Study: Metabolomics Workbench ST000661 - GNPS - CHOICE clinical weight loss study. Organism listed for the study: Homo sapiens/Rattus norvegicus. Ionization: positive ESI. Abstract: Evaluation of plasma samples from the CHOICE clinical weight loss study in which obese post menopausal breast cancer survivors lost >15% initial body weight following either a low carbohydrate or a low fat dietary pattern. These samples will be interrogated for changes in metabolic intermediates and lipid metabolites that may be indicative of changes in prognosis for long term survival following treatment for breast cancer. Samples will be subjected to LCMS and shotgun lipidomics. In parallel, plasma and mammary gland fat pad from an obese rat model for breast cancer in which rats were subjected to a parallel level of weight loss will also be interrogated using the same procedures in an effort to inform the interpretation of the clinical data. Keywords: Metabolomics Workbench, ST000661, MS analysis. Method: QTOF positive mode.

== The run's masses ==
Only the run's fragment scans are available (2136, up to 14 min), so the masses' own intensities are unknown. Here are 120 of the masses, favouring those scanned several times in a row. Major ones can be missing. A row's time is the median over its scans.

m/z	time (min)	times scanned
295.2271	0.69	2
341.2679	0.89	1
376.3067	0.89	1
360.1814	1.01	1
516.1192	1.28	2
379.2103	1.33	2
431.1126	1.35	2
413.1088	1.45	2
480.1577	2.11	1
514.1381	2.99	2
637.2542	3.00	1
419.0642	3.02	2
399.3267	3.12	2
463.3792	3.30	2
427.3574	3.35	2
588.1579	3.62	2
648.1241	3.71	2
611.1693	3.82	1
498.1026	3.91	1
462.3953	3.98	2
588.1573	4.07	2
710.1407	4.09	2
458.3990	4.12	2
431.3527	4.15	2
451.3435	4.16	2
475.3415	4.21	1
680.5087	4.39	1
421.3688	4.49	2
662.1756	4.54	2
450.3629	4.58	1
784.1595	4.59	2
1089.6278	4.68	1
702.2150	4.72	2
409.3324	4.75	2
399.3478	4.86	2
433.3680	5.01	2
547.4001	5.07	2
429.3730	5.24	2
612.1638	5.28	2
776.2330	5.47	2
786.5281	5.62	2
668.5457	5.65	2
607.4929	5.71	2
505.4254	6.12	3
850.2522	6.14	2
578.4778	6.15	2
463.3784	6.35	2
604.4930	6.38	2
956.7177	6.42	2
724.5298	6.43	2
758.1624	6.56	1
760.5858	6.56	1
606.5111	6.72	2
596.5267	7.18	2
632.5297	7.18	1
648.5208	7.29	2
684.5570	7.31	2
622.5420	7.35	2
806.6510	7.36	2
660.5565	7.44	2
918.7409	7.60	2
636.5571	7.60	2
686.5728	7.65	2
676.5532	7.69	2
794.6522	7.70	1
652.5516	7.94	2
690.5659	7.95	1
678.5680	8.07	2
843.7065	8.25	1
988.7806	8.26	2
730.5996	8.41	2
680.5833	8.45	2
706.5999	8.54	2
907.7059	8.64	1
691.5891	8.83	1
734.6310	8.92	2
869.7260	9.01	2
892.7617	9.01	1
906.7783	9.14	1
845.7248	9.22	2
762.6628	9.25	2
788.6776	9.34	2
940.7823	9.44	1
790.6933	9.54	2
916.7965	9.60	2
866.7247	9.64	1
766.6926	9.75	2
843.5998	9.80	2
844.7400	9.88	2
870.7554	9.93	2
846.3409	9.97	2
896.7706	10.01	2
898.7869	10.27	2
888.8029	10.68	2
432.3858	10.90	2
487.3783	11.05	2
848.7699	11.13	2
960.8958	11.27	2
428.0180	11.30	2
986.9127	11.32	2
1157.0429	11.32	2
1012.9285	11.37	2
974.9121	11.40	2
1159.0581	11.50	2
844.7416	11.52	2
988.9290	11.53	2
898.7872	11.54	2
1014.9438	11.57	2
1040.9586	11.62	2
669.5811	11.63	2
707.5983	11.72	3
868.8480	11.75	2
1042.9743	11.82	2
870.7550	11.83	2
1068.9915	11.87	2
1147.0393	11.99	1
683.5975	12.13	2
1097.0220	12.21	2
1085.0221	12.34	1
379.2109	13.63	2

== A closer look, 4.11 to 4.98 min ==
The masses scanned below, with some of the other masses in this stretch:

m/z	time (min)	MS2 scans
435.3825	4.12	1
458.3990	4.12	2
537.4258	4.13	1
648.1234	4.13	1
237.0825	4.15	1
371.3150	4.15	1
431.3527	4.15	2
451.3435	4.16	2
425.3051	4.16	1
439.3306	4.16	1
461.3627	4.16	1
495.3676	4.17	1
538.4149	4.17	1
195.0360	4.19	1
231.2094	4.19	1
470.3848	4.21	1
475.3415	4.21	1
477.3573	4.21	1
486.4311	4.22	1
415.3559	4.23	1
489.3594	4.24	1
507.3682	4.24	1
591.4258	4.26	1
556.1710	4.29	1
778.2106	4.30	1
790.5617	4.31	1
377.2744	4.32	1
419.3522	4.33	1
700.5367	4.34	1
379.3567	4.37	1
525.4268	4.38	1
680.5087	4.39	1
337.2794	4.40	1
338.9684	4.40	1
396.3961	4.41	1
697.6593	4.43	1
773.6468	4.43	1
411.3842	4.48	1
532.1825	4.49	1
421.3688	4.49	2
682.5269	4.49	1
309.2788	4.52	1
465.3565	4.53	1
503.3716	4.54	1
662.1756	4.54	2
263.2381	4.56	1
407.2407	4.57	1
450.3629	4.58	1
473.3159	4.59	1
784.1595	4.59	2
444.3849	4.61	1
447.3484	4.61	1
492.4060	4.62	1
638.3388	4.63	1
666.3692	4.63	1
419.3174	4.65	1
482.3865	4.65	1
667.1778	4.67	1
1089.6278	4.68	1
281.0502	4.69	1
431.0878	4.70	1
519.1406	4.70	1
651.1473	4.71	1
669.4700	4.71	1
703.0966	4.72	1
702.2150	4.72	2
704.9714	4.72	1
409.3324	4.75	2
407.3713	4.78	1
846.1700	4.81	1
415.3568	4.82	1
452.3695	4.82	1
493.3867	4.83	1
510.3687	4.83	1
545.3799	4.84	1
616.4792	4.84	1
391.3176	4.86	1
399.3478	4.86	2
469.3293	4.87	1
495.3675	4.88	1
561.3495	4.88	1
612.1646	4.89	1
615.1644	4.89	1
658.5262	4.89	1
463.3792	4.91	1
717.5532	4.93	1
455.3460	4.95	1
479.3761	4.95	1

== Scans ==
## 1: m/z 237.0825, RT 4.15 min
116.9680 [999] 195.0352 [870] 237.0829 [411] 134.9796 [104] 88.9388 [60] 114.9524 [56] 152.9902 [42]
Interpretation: Reads as inorganic or metal-containing ion. Confidence 0.93.

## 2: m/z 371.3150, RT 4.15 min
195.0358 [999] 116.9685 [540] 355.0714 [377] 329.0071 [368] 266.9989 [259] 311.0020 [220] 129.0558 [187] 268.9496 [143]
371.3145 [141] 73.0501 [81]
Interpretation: Best ion formula, uncertain: C22H43O4+. This scan alone may not settle the call. Some main peaks are unassigned, so the spectrum may be mixed.

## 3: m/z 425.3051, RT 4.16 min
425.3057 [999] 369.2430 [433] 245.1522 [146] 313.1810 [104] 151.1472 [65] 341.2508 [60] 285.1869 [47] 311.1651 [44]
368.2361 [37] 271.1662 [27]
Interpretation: Best ion formula, uncertain: C28H41O3+. Confidence 0.87.
Fragment ions:
- 285.1869: C19H25O2+ (loss of C9H16O)
- 311.1651: C20H23O3+ (loss of C8H18)
- 313.1810: C20H25O3+ (loss of C8H16)
- 369.2430: C24H33O3+ (loss of C4H8)
- 425.3057: precursor

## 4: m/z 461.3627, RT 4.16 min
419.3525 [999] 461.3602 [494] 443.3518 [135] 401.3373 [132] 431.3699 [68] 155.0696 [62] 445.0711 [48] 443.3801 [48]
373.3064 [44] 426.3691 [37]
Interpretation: Composition C29H49O4+; not identified further. This scan alone may not settle the call. Confidence 0.95.
Fragment ions:
- 155.0696: C8H11O3+
- 419.3525: C27H47O3+ (loss of C2H2O)
- 443.3518: C29H47O3+ (loss of H2O)
- 461.3602: precursor

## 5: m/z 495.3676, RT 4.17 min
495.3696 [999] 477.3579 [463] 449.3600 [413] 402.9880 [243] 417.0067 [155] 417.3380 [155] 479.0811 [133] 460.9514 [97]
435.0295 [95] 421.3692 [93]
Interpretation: Best ion formula, uncertain: C29H51O6+.

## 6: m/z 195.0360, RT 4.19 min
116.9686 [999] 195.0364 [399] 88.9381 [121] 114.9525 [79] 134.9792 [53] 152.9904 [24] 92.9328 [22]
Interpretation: Reads as inorganic or metal-containing ion. Confidence 0.80.

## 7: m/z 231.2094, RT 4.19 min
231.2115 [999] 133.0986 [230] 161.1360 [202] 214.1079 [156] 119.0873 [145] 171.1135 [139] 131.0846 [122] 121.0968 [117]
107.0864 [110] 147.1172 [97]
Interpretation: Best ion formula, uncertain: C17H27+. Possibly formed in the source.

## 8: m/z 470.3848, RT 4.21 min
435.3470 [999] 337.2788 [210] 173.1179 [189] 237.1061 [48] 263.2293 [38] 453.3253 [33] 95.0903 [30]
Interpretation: Composition C27H52NO5+; not identified further. Confidence 1.00.
Fragment ions:
- 173.1179: C9H17O3+
- 337.2788: C24H35N+•
- 435.3470: C27H47O4+ (loss of H2O + NH3)

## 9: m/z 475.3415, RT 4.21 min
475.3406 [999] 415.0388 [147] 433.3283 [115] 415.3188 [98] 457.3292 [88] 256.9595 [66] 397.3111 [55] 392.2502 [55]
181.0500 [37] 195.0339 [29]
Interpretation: Composition C27H48NaO5+; not identified further. Another ion of the same compound would help confirm this. Confidence 0.95.
Fragment ions:
- 181.0500: C9H9O4+
- 397.3111: C27H41O2+
- 415.3188: C25H44NaO3+ (loss of C2H4O2)
- 433.3283: C25H46NaO4+ (loss of C2H2O)
- 457.3292: C27H46NaO4+ (loss of H2O)
- 475.3406: precursor

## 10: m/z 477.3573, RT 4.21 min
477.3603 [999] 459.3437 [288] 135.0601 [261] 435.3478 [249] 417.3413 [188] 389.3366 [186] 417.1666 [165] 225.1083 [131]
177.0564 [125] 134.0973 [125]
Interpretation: Best ion formula, uncertain: C29H49O5+. This scan alone may not settle the call.

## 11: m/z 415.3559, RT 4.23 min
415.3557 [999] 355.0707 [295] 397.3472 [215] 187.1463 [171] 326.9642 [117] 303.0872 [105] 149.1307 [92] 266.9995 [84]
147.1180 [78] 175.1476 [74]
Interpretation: Best ion formula, uncertain: C28H47O2+. This scan alone may not settle the call.

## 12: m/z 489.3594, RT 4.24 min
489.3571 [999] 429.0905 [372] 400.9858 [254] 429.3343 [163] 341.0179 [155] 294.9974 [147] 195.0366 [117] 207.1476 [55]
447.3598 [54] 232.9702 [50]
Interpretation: Best ion formula, uncertain: C30H49O5+. Another ion of the same compound would help confirm this.

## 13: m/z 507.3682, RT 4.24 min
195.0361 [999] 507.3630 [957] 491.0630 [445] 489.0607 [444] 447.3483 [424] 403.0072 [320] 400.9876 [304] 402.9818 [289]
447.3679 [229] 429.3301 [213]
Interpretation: Losses from the precursor: C2H4O2 to 447.3483.

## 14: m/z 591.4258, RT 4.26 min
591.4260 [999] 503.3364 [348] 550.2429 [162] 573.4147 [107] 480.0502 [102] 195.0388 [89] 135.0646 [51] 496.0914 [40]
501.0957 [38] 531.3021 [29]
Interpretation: Best ion formula, uncertain: C35H59O7+. Confidence 0.53.
Fragment ions:
- 135.0646: C5H11O4+
- 503.3364: C30H47O6+ (loss of C5H12O)
- 573.4147: C35H57O6+ (loss of H2O)
- 591.4260: precursor

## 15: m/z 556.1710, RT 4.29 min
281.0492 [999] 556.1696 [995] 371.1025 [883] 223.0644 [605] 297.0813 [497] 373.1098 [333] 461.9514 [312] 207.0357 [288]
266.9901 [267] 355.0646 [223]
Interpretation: Reads as siloxane background ion. This scan alone may not settle the call. Confidence 0.93.

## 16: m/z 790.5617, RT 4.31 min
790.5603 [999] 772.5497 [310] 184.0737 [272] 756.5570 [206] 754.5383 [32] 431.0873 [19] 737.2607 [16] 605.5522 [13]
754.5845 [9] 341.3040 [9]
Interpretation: Best ion formula, uncertain: C42H81NO10P+. Confidence 0.69.
Fragment ions:
- 184.0737: C5H15NO4P+
- 605.5522: C39H73O4+ (loss of C3H8NO6P)
- 754.5383: C42H77NO8P+ (loss of 2 H2O)
- 772.5497: C42H79NO9P+ (loss of H2O)
- 790.5603: precursor

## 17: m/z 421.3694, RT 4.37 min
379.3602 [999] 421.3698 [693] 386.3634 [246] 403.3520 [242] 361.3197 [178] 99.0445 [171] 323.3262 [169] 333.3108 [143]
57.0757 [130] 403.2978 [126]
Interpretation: Best ion formula, uncertain: C27H49O3+. This scan alone may not settle the call.

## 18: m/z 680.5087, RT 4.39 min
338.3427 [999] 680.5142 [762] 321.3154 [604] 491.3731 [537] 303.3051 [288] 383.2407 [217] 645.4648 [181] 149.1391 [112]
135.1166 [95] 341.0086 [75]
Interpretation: Low-mass fragments fit 149.1391 C5H17N4O+, 135.1166 C10H15+.

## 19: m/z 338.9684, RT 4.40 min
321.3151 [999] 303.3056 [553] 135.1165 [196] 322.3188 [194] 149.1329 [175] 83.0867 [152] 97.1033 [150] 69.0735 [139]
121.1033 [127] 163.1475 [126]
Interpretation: Low-mass fragments fit 135.1165 C10H15+.

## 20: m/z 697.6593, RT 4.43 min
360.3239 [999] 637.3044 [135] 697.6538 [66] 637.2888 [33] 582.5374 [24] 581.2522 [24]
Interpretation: Best ion formula, uncertain: C44H86N2NaO2+. This scan alone may not settle the call. Confidence 0.72.
Fragment ions:
- 360.3239: C22H43NNaO+
- 697.6538: precursor

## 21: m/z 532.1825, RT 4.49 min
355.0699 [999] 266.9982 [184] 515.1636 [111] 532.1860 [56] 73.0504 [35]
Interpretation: Reads as siloxane background ion. Confidence 0.95.

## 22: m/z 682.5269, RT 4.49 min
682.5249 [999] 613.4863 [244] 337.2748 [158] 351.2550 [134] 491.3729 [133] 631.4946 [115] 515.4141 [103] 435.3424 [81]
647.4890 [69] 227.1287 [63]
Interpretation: Losses from the precursor: H2O + NH3 to 647.4890.

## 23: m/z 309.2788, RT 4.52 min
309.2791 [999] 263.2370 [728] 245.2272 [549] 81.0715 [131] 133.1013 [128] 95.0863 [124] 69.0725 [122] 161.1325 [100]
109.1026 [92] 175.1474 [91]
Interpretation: Ion C20H37O2+, likely [M+H]+ of C20H36O2; structure open. Confidence 0.95. Likely class: Fatty Acyls.
Fragment ions:
- 95.0863: C7H11+
- 133.1013: C10H13+
- 161.1325: C12H17+
- 245.2272: C18H29+
- 263.2370: C18H31O+ (loss of C2H6O)
- 309.2791: precursor

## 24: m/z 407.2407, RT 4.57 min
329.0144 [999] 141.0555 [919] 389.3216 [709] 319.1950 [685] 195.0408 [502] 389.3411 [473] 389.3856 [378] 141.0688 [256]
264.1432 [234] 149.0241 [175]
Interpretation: Low-mass fragments fit 141.0555 C7H9O3+.

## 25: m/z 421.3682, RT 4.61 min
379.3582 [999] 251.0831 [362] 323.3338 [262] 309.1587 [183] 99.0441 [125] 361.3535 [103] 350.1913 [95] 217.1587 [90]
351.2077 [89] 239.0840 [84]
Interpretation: Composition C27H49O3+; not identified further. Confidence 0.94.
Structure candidates for C27H48O3 [M+H]+, most likely first:
- Cholestane-3,5,6-triol, CC(C)CCCC(C)C1CCC2C3CC(O)C4(O)CC(O)CCC4(C)C3CCC12C: 0.34
- not listed: 0.66
Fragment ions:
- 99.0441: C5H7O2+
- 217.1587: C15H21O+
- 379.3582: C25H47O2+ (loss of C2H2O)

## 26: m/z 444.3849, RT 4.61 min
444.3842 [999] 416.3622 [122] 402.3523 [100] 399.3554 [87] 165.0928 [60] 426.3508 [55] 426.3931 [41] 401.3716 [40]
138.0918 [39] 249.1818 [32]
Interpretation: Low-mass fragments fit 138.0918 C8H12NO+.

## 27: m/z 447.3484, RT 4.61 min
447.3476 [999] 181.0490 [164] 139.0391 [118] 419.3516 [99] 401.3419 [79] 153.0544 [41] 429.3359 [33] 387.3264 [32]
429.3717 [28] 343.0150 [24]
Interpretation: Best ion formula, uncertain: C28H47O4+. Confidence 0.60.
Fragment ions:
- 139.0391: C7H7O3+
- 153.0544: C8H9O3+
- 181.0490: C9H9O4+
- 387.3264: C26H43O2+ (loss of C2H4O2)
- 401.3419: C27H45O2+ (loss of CH2O2)
- 419.3516: C27H47O3+ (loss of CO)
- 429.3359: C28H45O3+ (loss of H2O)
- 447.3476: precursor

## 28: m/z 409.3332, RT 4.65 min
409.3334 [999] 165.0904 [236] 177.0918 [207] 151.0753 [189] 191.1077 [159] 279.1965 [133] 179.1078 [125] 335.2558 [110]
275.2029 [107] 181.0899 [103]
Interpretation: Tentative formulas, best first: C25H45O4+, score 0.81. Top candidate: [M+H]+ of C25H44O4. Under C25H45O4+: peaks explained: 279.1965 C17H27O3+, 191.1077 C12H15O2+, 179.1078 C11H15O2+, 177.0918 C11H13O2+, 165.0904 C10H13O2+, 151.0753 C9H11O2+.

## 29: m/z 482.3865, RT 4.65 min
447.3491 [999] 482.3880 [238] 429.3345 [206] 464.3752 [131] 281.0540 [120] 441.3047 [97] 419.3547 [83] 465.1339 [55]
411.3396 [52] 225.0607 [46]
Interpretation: Tentative formulas, best first: C28H52NO5+, score 0.79. Top candidate: [M+H]+ of C28H51NO5. Under C28H52NO5+: assigned ions: 464.3752 C28H50NO4+, 447.3491 C28H47O4+, 429.3345 C28H45O3+, 419.3547 C27H47O3+. Losses from the precursor: H2O to 464.3752, H2O + NH3 to 447.3491.

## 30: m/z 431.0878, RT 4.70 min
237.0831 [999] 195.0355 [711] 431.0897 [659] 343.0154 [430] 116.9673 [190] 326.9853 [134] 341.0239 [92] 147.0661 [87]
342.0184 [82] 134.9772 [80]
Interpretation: Unknown.

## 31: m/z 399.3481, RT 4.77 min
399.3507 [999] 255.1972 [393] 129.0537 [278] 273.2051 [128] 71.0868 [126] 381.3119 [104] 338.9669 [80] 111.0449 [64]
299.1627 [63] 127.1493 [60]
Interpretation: Low-mass fragments fit 127.1493 C9H19+, 111.0449 C6H7O2+.

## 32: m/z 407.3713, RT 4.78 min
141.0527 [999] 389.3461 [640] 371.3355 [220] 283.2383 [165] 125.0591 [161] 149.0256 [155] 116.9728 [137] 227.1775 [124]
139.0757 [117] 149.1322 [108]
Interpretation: Low-mass fragments fit 149.1322 C11H17+.

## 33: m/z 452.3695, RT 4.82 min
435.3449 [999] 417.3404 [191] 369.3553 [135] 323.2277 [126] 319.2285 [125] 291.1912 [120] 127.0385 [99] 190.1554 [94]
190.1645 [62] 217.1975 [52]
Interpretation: Tentative formulas, best first: C22H50N3O6+, score 0.16. Losses from the precursor: NH3 to 435.3449.

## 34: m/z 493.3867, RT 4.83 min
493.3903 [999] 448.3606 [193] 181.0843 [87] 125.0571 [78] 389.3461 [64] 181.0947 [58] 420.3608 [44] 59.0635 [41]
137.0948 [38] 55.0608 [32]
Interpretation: Unassigned.

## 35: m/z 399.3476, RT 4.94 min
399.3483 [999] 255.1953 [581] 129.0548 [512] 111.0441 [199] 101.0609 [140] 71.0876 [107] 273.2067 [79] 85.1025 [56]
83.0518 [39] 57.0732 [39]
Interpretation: Ion C24H47O4+, likely [M+H]+ of C24H46O4; structure open. Confidence 0.99. Likely class: Fatty Acyls.
Structure candidates for C24H46O4 [M+H]+, most likely first:
- bis(7-methyloctyl) hexanedioate, CC(C)CCCCCCOC(=O)CCCCC(=O)OCCCCCCC(C)C: 0.17
- bis(3,5,5-trimethylhexyl) hexanedioate, CC(CCOC(=O)CCCCC(=O)OCCC(C)CC(C)(C)C)CC(C)(C)C: 0.07
- bis(4-methyloctyl) hexanedioate, CCCCC(C)CCCOC(=O)CCCCC(=O)OCCCC(C)CCCC: 0.03
- not listed: 0.73
Fragment ions:
- 111.0441: C6H7O2+
- 129.0548: C6H9O3+
- 255.1953: C15H27O3+ (loss of C9H20O)
- 273.2067: C15H29O4+ (loss of C9H18)
- 399.3483: precursor

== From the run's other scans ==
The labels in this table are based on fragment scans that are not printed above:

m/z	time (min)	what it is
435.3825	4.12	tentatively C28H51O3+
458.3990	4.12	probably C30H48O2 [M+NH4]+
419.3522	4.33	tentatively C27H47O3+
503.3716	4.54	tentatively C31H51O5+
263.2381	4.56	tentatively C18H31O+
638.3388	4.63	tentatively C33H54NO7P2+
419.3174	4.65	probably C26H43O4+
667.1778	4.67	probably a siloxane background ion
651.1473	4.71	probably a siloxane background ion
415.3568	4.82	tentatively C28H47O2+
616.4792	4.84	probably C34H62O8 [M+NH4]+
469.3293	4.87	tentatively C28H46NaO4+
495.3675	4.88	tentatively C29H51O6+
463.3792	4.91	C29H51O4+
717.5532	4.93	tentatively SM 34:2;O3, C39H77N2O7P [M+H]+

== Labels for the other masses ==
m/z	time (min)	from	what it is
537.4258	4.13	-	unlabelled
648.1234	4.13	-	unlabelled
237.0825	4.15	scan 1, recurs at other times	probably an inorganic or metal-containing ion (perhaps background, or a peak's tail)
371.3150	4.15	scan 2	tentatively C22H43O4+ (the spectrum may be mixed)
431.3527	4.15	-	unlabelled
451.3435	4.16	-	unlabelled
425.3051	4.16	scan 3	tentatively C28H41O3+
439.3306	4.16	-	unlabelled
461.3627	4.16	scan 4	probably C29H49O4+
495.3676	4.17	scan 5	tentatively C29H51O6+
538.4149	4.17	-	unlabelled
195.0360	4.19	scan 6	probably an inorganic or metal-containing ion
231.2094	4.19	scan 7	tentatively C17H27+
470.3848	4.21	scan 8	C27H52NO5+
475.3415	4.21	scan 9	probably C27H48NaO5+
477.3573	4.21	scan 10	tentatively C29H49O5+
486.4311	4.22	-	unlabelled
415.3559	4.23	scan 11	tentatively C28H47O2+
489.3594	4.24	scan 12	tentatively C30H49O5+
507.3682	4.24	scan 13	unlabelled
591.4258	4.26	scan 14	tentatively C35H59O7+
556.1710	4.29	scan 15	probably a siloxane background ion
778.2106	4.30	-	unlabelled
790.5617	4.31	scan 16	tentatively C42H81NO10P+
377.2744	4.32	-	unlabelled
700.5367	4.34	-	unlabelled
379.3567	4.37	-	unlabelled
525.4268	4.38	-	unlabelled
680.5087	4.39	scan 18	unlabelled
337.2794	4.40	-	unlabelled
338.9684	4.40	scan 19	unlabelled
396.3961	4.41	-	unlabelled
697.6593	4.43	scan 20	tentatively C44H86N2NaO2+
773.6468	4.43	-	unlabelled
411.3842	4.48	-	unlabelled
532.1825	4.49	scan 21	probably a siloxane background ion
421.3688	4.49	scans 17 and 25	tentatively C27H49O3+
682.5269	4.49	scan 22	unlabelled
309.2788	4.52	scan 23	probably C20H36O2 [M+H]+
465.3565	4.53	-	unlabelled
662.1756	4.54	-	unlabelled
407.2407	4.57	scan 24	unlabelled
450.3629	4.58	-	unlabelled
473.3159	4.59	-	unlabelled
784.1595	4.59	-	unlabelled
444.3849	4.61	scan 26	unlabelled
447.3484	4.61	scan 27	tentatively C28H47O4+
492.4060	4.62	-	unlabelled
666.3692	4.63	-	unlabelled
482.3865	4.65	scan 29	unlabelled
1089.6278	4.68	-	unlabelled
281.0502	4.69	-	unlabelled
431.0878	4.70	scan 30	unlabelled
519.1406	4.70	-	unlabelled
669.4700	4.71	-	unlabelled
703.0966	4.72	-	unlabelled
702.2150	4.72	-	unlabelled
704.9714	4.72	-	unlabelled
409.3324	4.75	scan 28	unlabelled
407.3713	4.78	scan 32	unlabelled
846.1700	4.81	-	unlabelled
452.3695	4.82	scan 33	unlabelled
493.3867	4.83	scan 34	unlabelled
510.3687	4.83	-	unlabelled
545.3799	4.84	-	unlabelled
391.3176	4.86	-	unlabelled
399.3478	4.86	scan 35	probably C24H46O4 [M+H]+
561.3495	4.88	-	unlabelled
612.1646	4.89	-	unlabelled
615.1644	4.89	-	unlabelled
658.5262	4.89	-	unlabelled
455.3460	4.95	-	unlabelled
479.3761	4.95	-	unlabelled